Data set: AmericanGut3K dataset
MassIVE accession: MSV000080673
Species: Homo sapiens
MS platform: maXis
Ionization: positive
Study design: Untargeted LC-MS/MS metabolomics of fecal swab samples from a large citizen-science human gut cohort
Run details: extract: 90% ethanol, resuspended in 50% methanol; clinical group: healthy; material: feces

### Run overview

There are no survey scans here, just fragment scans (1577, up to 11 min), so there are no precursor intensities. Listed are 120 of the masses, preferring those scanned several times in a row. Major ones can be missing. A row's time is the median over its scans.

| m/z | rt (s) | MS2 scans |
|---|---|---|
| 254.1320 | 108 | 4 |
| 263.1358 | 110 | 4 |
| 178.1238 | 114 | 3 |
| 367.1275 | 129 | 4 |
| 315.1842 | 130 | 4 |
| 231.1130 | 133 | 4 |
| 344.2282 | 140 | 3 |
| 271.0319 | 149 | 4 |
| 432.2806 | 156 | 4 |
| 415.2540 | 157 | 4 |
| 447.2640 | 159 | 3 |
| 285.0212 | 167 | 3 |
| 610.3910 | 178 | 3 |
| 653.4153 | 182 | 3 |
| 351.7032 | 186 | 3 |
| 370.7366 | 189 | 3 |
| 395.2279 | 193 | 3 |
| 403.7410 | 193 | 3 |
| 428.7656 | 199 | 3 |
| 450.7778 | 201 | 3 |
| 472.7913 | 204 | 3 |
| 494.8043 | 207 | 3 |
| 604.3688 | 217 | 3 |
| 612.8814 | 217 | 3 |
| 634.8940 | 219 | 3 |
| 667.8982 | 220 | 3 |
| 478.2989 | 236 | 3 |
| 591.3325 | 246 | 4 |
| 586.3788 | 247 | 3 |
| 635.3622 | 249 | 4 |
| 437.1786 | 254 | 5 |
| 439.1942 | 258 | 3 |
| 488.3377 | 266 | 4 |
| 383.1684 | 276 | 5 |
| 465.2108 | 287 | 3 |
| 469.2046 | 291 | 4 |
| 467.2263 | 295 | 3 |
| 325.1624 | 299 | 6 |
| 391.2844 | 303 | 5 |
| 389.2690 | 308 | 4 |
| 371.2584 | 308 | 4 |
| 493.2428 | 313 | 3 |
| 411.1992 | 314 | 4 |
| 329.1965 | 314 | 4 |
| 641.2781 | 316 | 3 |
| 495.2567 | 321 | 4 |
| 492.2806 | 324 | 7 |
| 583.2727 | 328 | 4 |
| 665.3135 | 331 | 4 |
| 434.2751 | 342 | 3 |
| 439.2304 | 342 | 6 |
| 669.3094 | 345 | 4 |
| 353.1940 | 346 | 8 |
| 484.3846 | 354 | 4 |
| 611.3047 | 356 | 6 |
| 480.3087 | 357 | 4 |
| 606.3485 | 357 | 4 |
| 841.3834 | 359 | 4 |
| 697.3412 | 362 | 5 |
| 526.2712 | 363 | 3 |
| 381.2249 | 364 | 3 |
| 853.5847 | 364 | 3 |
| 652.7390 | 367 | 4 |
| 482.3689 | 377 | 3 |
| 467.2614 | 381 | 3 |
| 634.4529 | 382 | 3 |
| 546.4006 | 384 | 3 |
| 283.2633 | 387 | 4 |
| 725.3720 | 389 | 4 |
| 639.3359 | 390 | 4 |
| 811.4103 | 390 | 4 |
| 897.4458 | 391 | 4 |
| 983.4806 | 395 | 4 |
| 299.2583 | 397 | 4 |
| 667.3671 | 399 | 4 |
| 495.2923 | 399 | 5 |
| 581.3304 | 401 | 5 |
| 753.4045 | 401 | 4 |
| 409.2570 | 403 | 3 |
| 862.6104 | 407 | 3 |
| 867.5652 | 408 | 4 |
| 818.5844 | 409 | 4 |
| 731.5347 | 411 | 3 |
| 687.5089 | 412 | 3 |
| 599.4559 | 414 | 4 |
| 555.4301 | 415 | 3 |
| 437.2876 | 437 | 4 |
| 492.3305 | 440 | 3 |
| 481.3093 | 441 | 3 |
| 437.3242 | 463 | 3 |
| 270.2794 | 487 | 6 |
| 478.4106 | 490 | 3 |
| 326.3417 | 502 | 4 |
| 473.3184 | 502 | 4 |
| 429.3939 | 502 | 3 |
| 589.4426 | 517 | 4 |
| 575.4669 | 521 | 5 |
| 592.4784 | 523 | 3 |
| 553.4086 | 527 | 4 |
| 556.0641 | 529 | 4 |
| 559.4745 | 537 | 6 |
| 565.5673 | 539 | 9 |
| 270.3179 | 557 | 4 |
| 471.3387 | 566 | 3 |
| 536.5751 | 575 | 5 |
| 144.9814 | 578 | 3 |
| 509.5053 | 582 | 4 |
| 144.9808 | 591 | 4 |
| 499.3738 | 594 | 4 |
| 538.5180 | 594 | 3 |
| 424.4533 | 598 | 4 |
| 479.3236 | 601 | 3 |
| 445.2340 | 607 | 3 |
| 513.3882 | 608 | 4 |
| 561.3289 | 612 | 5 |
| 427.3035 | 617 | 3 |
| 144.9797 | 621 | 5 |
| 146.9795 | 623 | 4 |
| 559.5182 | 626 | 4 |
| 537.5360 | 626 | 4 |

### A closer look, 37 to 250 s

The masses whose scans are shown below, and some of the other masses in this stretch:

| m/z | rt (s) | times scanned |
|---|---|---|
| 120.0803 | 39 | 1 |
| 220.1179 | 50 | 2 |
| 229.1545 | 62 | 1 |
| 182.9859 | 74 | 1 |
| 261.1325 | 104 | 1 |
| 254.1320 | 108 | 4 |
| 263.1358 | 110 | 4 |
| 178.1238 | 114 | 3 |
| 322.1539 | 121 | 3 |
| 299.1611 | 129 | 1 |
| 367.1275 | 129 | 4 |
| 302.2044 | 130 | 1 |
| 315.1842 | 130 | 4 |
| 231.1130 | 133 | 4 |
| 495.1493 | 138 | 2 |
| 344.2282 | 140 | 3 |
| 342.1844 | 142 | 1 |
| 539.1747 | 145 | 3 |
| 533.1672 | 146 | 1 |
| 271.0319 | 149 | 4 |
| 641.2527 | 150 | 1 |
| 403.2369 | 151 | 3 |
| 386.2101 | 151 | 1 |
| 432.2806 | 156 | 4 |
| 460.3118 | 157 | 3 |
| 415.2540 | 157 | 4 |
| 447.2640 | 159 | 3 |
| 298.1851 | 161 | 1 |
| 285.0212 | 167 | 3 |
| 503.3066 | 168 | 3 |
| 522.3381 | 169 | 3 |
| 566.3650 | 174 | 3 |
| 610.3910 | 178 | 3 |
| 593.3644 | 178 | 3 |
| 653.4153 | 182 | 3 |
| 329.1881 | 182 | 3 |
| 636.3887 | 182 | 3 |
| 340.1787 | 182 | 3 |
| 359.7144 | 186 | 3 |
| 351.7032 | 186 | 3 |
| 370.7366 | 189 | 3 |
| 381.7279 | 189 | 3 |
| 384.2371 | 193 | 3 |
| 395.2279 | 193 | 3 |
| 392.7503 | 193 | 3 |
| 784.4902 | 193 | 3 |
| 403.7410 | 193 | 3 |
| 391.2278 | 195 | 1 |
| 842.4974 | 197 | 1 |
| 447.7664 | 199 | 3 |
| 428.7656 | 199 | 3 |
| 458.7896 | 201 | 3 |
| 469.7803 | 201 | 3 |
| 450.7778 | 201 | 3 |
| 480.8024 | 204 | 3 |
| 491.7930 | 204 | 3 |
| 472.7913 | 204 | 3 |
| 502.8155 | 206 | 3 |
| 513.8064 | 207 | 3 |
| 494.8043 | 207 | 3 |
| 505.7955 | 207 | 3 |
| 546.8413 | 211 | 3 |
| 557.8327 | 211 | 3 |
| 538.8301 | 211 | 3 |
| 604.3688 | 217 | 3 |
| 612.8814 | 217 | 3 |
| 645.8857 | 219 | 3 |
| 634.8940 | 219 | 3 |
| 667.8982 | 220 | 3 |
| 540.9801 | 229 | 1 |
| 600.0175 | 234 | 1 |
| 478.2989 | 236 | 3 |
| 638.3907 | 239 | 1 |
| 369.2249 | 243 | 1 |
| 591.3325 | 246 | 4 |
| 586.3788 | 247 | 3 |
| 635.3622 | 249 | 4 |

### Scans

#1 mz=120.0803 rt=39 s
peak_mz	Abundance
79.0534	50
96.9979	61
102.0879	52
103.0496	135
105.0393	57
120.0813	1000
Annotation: Best ion formula, uncertain: C8H10N+.

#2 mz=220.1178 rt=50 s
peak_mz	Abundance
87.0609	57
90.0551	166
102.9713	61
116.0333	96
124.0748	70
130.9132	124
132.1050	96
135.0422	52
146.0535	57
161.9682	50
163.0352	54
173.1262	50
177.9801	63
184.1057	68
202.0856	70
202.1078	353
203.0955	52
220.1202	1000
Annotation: Losses from the precursor: H2O to 202.1078. Small ions: 116.0333 C4H6NO3+, 90.0551 C3H8NO2+.

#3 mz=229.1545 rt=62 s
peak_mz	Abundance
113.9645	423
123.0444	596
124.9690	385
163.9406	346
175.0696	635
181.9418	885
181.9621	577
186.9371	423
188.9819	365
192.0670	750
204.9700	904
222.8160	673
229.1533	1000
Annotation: Best ion formula, uncertain: C11H21N2O3+. This scan alone may not settle the call. Much of the strong signal is not assigned to this ion.

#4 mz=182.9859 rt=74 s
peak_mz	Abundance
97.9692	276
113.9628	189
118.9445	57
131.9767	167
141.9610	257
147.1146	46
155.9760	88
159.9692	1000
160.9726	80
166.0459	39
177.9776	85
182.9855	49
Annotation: Reads as inorganic or metal-containing ion.

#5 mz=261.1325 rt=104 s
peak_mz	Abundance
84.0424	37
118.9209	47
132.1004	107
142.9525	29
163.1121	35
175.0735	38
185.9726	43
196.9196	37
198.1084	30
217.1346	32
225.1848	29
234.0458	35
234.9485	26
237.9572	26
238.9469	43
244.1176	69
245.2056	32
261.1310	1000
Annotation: Best ion formula, uncertain: C10H22NaO6+. Another ion of the same compound would help confirm this.

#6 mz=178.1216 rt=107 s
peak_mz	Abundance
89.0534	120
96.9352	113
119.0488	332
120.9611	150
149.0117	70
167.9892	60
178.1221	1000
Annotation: The ion is C11H16NO+. This scan alone may not settle the call.

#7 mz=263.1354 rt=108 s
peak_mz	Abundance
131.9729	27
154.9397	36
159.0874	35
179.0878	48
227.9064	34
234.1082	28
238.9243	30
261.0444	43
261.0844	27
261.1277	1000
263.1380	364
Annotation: Best ion formula, uncertain: C12H20N2NaO3+. Another ion of the same compound would help confirm this.

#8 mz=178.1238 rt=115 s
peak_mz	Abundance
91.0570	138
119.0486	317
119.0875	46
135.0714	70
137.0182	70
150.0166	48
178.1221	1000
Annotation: The ion is C11H16NO+.

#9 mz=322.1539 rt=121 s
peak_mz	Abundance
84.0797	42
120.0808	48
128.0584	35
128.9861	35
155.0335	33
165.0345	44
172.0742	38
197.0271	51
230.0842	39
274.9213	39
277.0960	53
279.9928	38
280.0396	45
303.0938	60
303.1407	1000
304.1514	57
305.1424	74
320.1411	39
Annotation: Best ion formula, uncertain: C19H20N3O2+. This scan alone may not settle the call.

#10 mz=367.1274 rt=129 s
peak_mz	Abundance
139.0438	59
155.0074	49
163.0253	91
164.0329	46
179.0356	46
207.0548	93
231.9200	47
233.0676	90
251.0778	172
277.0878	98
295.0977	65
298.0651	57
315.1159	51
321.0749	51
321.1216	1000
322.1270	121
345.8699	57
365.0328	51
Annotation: Best ion formula, uncertain: C20H19N2O5+. This scan alone may not settle the call.
Peaks:
m/z 321.1216 C19H17N2O3+
m/z 321.0749 C19H13O5+
m/z 295.0977 C18H15O4+
m/z 251.0778 C12H13NO5+•
m/z 207.0548 C13H7N2O+
m/z 164.0329 C8H6NO3+
m/z 155.0074 C5H3N2O4+

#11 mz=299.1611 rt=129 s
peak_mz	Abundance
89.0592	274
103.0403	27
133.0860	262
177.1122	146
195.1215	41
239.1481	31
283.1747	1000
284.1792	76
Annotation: Small ions: 133.0860 C6H13O3+, 89.0592 C4H9O2+.

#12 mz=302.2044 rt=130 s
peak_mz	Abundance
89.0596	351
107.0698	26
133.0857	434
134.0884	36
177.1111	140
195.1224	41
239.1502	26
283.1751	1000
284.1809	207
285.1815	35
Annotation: Reads as magnesium adduct ion (MgC16H31O2Na+).

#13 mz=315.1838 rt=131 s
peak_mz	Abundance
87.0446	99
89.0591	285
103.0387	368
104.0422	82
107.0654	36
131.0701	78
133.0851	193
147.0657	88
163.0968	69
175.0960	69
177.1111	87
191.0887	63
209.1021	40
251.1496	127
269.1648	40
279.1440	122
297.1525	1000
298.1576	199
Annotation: Reads as magnesium adduct ion (MgC15H31O3S+).

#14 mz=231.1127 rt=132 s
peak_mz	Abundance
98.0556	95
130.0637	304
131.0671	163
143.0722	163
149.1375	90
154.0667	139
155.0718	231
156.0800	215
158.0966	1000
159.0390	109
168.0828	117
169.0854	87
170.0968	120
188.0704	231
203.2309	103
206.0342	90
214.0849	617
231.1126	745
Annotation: Ion C13H15N2O2+, likely [M+H]+ of C13H14N2O2; structure open.
Peaks:
m/z 231.1126 precursor
m/z 214.0849 C13H12NO2+
m/z 188.0704 C11H10NO2+
m/z 170.0968 C12H12N+
m/z 158.0966 C11H12N+
m/z 156.0800 C11H10N+
m/z 155.0718 C11H9N+•
m/z 143.0722 C10H9N+•
Ranked candidates for C13H14N2O2 [M+H]+:
0.20 Tetrahydroharman-3-carboxylic acid, CC1NC(C(=O)O)Cc2c1[nH]c1ccccc21
0.80 none of these

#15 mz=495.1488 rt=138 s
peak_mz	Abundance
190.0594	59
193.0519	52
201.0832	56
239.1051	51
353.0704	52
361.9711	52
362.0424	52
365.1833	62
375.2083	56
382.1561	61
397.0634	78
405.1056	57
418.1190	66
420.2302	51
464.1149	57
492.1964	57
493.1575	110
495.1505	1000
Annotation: Best ion formula, uncertain: C19H28KN4O9+. Another ion of the same compound would help confirm this.
Peaks:
m/z 495.1505 precursor
m/z 418.1190 C14H25KN3O9+
m/z 405.1056 C17H22KN2O7+
m/z 397.0634 C14H18KN2O9+
m/z 365.1833 C17H25N4O5+
m/z 362.0424 C18H13KNO5+
m/z 193.0519 C13H7NO+•
m/z 190.0594 C4H13KN3O3+

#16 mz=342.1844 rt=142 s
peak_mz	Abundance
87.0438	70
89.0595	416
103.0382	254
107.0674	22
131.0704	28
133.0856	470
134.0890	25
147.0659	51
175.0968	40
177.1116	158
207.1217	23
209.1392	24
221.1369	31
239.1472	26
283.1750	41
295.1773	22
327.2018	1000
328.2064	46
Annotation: Reads as magnesium adduct ion (MgC18H28N3S+).

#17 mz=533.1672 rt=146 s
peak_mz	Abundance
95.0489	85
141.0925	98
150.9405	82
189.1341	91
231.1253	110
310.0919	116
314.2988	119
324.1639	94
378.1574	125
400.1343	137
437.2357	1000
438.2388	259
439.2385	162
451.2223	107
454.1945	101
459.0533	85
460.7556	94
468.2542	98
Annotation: Best ion formula, uncertain: C18H38KO13S+. Another ion of the same compound would help confirm this. Much of the strong signal is not assigned to this ion.

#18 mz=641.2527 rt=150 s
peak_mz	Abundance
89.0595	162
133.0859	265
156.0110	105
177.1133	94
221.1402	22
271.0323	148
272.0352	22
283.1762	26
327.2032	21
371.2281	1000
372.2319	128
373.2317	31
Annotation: Small ions: 133.0859 C6H13O3+, 89.0595 C4H9O2+.

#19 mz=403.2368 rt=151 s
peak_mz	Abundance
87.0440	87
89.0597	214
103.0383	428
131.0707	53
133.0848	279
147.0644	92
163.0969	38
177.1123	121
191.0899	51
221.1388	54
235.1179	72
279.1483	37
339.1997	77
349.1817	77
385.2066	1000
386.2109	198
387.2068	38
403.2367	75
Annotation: Reads as magnesium adduct ion (MgC14H36N4O6Na+).

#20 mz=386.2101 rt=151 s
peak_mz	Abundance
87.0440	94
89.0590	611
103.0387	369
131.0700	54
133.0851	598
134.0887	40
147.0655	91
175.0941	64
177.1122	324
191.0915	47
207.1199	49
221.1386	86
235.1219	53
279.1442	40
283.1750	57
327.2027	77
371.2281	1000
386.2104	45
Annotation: Reads as magnesium adduct ion (MgC13H34N2O9+).

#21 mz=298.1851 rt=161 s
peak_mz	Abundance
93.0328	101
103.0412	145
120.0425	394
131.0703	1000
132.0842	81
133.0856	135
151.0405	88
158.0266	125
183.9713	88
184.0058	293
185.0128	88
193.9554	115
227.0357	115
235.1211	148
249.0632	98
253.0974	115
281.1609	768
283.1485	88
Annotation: No confident match or formula.

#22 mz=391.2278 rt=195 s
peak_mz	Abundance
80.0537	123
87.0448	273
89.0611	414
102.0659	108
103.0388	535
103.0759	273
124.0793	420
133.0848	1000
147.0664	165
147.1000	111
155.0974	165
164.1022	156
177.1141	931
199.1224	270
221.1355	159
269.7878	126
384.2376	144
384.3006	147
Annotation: Reads as magnesium adduct ion (MgC14H36N2O7Na+).

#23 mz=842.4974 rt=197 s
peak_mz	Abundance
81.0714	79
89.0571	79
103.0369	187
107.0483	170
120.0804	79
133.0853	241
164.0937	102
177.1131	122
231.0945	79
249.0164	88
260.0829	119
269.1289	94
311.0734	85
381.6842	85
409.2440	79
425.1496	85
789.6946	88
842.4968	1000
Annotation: Best ion formula, uncertain: C36H76NO20+. Another ion of the same compound would help confirm this.

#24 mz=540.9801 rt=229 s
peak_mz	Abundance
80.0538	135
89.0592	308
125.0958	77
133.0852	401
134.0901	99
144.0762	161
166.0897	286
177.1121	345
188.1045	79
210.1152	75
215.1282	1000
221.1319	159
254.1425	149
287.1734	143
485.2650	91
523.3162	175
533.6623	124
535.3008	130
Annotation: Small ions: 144.0762 C5H10N3O2+, 89.0592 C4H9O2+.

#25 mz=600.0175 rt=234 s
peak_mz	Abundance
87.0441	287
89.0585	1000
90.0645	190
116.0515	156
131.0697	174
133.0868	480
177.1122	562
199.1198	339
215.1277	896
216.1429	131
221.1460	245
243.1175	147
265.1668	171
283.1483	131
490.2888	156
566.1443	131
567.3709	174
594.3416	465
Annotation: Small ions: 89.0585 C4H9O2+, 87.0441 C4H7O2+.

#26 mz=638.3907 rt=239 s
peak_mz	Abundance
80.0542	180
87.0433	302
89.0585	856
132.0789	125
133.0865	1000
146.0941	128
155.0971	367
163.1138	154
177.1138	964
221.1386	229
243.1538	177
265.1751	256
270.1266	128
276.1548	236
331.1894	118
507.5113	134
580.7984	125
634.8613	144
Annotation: Small ions: 133.0865 C6H13O3+, 89.0585 C4H9O2+, 87.0433 C4H7O2+.

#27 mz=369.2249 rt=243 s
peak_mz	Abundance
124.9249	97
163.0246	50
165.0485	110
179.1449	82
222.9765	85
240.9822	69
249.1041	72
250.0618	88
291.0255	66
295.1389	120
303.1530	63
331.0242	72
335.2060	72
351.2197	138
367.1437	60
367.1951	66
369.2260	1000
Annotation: Best ion formula, uncertain: C18H34NaO6+. Another ion of the same compound would help confirm this.

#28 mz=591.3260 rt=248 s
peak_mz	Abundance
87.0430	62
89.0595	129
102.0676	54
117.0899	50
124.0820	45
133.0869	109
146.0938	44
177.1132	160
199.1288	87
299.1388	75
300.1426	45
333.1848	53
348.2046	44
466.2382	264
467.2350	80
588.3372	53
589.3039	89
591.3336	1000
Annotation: Small ions: 89.0595 C4H9O2+, 87.0430 C4H7O2+.

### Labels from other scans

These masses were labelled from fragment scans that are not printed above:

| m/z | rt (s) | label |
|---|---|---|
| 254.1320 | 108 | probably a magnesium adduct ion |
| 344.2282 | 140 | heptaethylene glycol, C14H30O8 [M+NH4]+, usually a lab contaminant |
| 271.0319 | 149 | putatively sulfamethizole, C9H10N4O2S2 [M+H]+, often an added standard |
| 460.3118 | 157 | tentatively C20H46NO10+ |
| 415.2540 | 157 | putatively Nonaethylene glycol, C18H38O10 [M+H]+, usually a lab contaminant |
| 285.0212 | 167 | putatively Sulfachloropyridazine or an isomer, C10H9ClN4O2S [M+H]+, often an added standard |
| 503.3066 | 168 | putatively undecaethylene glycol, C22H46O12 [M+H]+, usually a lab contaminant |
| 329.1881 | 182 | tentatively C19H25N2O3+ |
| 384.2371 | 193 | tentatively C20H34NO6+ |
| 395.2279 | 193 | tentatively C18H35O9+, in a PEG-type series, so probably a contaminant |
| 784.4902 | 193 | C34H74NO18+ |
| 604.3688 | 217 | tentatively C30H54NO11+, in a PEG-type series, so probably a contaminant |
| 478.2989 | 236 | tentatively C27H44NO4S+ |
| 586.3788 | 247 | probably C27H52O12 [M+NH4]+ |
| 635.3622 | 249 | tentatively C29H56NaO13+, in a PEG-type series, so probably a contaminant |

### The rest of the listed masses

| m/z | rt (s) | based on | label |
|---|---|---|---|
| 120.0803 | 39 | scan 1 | tentatively C8H10N+ |
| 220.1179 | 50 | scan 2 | not assigned |
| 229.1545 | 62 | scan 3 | tentatively C11H21N2O3+ (the spectrum may be mixed) |
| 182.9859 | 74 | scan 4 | probably an inorganic or metal-containing ion |
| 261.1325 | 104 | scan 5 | tentatively C10H22NaO6+ |
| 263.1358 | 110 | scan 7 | tentatively C12H20N2NaO3+ |
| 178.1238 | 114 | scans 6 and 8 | probably C11H16NO+ |
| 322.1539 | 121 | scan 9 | tentatively C19H20N3O2+ |
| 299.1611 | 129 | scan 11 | not assigned |
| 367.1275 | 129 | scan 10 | tentatively C20H19N2O5+ |
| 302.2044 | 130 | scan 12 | probably a magnesium adduct ion |
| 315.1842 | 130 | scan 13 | probably a magnesium adduct ion |
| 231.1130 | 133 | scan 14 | probably C13H14N2O2 [M+H]+ |
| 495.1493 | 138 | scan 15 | tentatively C19H28KN4O9+ |
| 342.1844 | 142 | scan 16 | probably a magnesium adduct ion, in a PEG-type series, so probably a contaminant |
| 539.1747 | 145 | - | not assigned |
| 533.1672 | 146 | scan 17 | tentatively C18H38KO13S+ (the spectrum may be mixed) |
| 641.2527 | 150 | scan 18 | not assigned |
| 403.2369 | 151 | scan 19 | probably a magnesium adduct ion |
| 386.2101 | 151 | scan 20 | probably a magnesium adduct ion, in a PEG-type series, so probably a contaminant |
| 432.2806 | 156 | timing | probably [M+NH4]+ of the molecule that gives 415.2540 (putatively Nonaethylene glycol), usually a lab contaminant |
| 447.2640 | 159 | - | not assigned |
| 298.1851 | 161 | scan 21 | not assigned |
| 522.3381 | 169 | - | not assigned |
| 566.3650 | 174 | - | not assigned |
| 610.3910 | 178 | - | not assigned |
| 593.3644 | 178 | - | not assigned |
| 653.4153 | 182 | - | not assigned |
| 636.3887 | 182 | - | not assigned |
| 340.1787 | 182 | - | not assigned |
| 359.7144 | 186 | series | likely an ethoxylated polymer, in a series with steps of C2H4O |
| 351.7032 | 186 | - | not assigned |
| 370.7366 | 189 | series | likely an ethoxylated polymer, in a series with steps of C2H4O |
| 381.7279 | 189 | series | likely an ethoxylated polymer, in a series with steps of C2H4O |
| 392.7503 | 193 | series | likely an ethoxylated polymer, in a series with steps of C2H4O |
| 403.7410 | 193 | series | likely an ethoxylated polymer, in a series with steps of C2H4O |
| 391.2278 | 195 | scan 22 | probably a magnesium adduct ion |
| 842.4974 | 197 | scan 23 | tentatively C36H76NO20+ |
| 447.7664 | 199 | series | likely an ethoxylated polymer, in a series with steps of C2H4O |
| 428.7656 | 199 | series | likely an ethoxylated polymer, in a series with steps of C2H4O |
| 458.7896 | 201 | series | likely an ethoxylated polymer, in a series with steps of C2H4O |
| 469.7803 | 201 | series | likely an ethoxylated polymer, in a series with steps of C2H4O |
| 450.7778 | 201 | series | likely an ethoxylated polymer, in a series with steps of C2H4O |
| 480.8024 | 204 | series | likely an ethoxylated polymer, in a series with steps of C2H4O |
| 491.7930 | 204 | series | likely an ethoxylated polymer, in a series with steps of C2H4O |
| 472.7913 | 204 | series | likely an ethoxylated polymer, in a series with steps of C2H4O |
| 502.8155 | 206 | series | likely an ethoxylated polymer, in a series with steps of C2H4O |
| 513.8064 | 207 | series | likely an ethoxylated polymer, in a series with steps of C2H4O |
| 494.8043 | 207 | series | likely an ethoxylated polymer, in a series with steps of C2H4O |
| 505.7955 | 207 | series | likely an ethoxylated polymer, in a series with steps of C2H4O |
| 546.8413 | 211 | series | likely an ethoxylated polymer, in a series with steps of C2H4O |
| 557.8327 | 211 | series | likely an ethoxylated polymer, in a series with steps of C2H4O |
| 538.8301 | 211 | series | likely an ethoxylated polymer, in a series with steps of C2H4O |
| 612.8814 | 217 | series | likely an ethoxylated polymer, in a series with steps of C2H4O |
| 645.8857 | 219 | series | likely an ethoxylated polymer, in a series with steps of C2H4O |
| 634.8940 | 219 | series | likely an ethoxylated polymer, in a series with steps of C2H4O |
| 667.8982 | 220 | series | likely an ethoxylated polymer, in a series with steps of C2H4O |
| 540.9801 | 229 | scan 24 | not assigned |
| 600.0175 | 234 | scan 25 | not assigned |
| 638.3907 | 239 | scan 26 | not assigned |
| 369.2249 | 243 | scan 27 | tentatively C18H34NaO6+ |
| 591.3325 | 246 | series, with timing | probably [M+Na]+ of the molecule that gives 586.3788 (C27H52O12) |

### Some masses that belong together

- At 157 s, 2 masses probably come from one molecule, putatively Nonaethylene glycol (C18H38O10), usually a lab contaminant: 415.2540 [M+H]+ and 432.2806 [M+NH4]+.
- At 247 s, 2 masses probably come from one molecule, C27H52O12: 586.3788 [M+NH4]+ and 591.3325 [M+Na]+.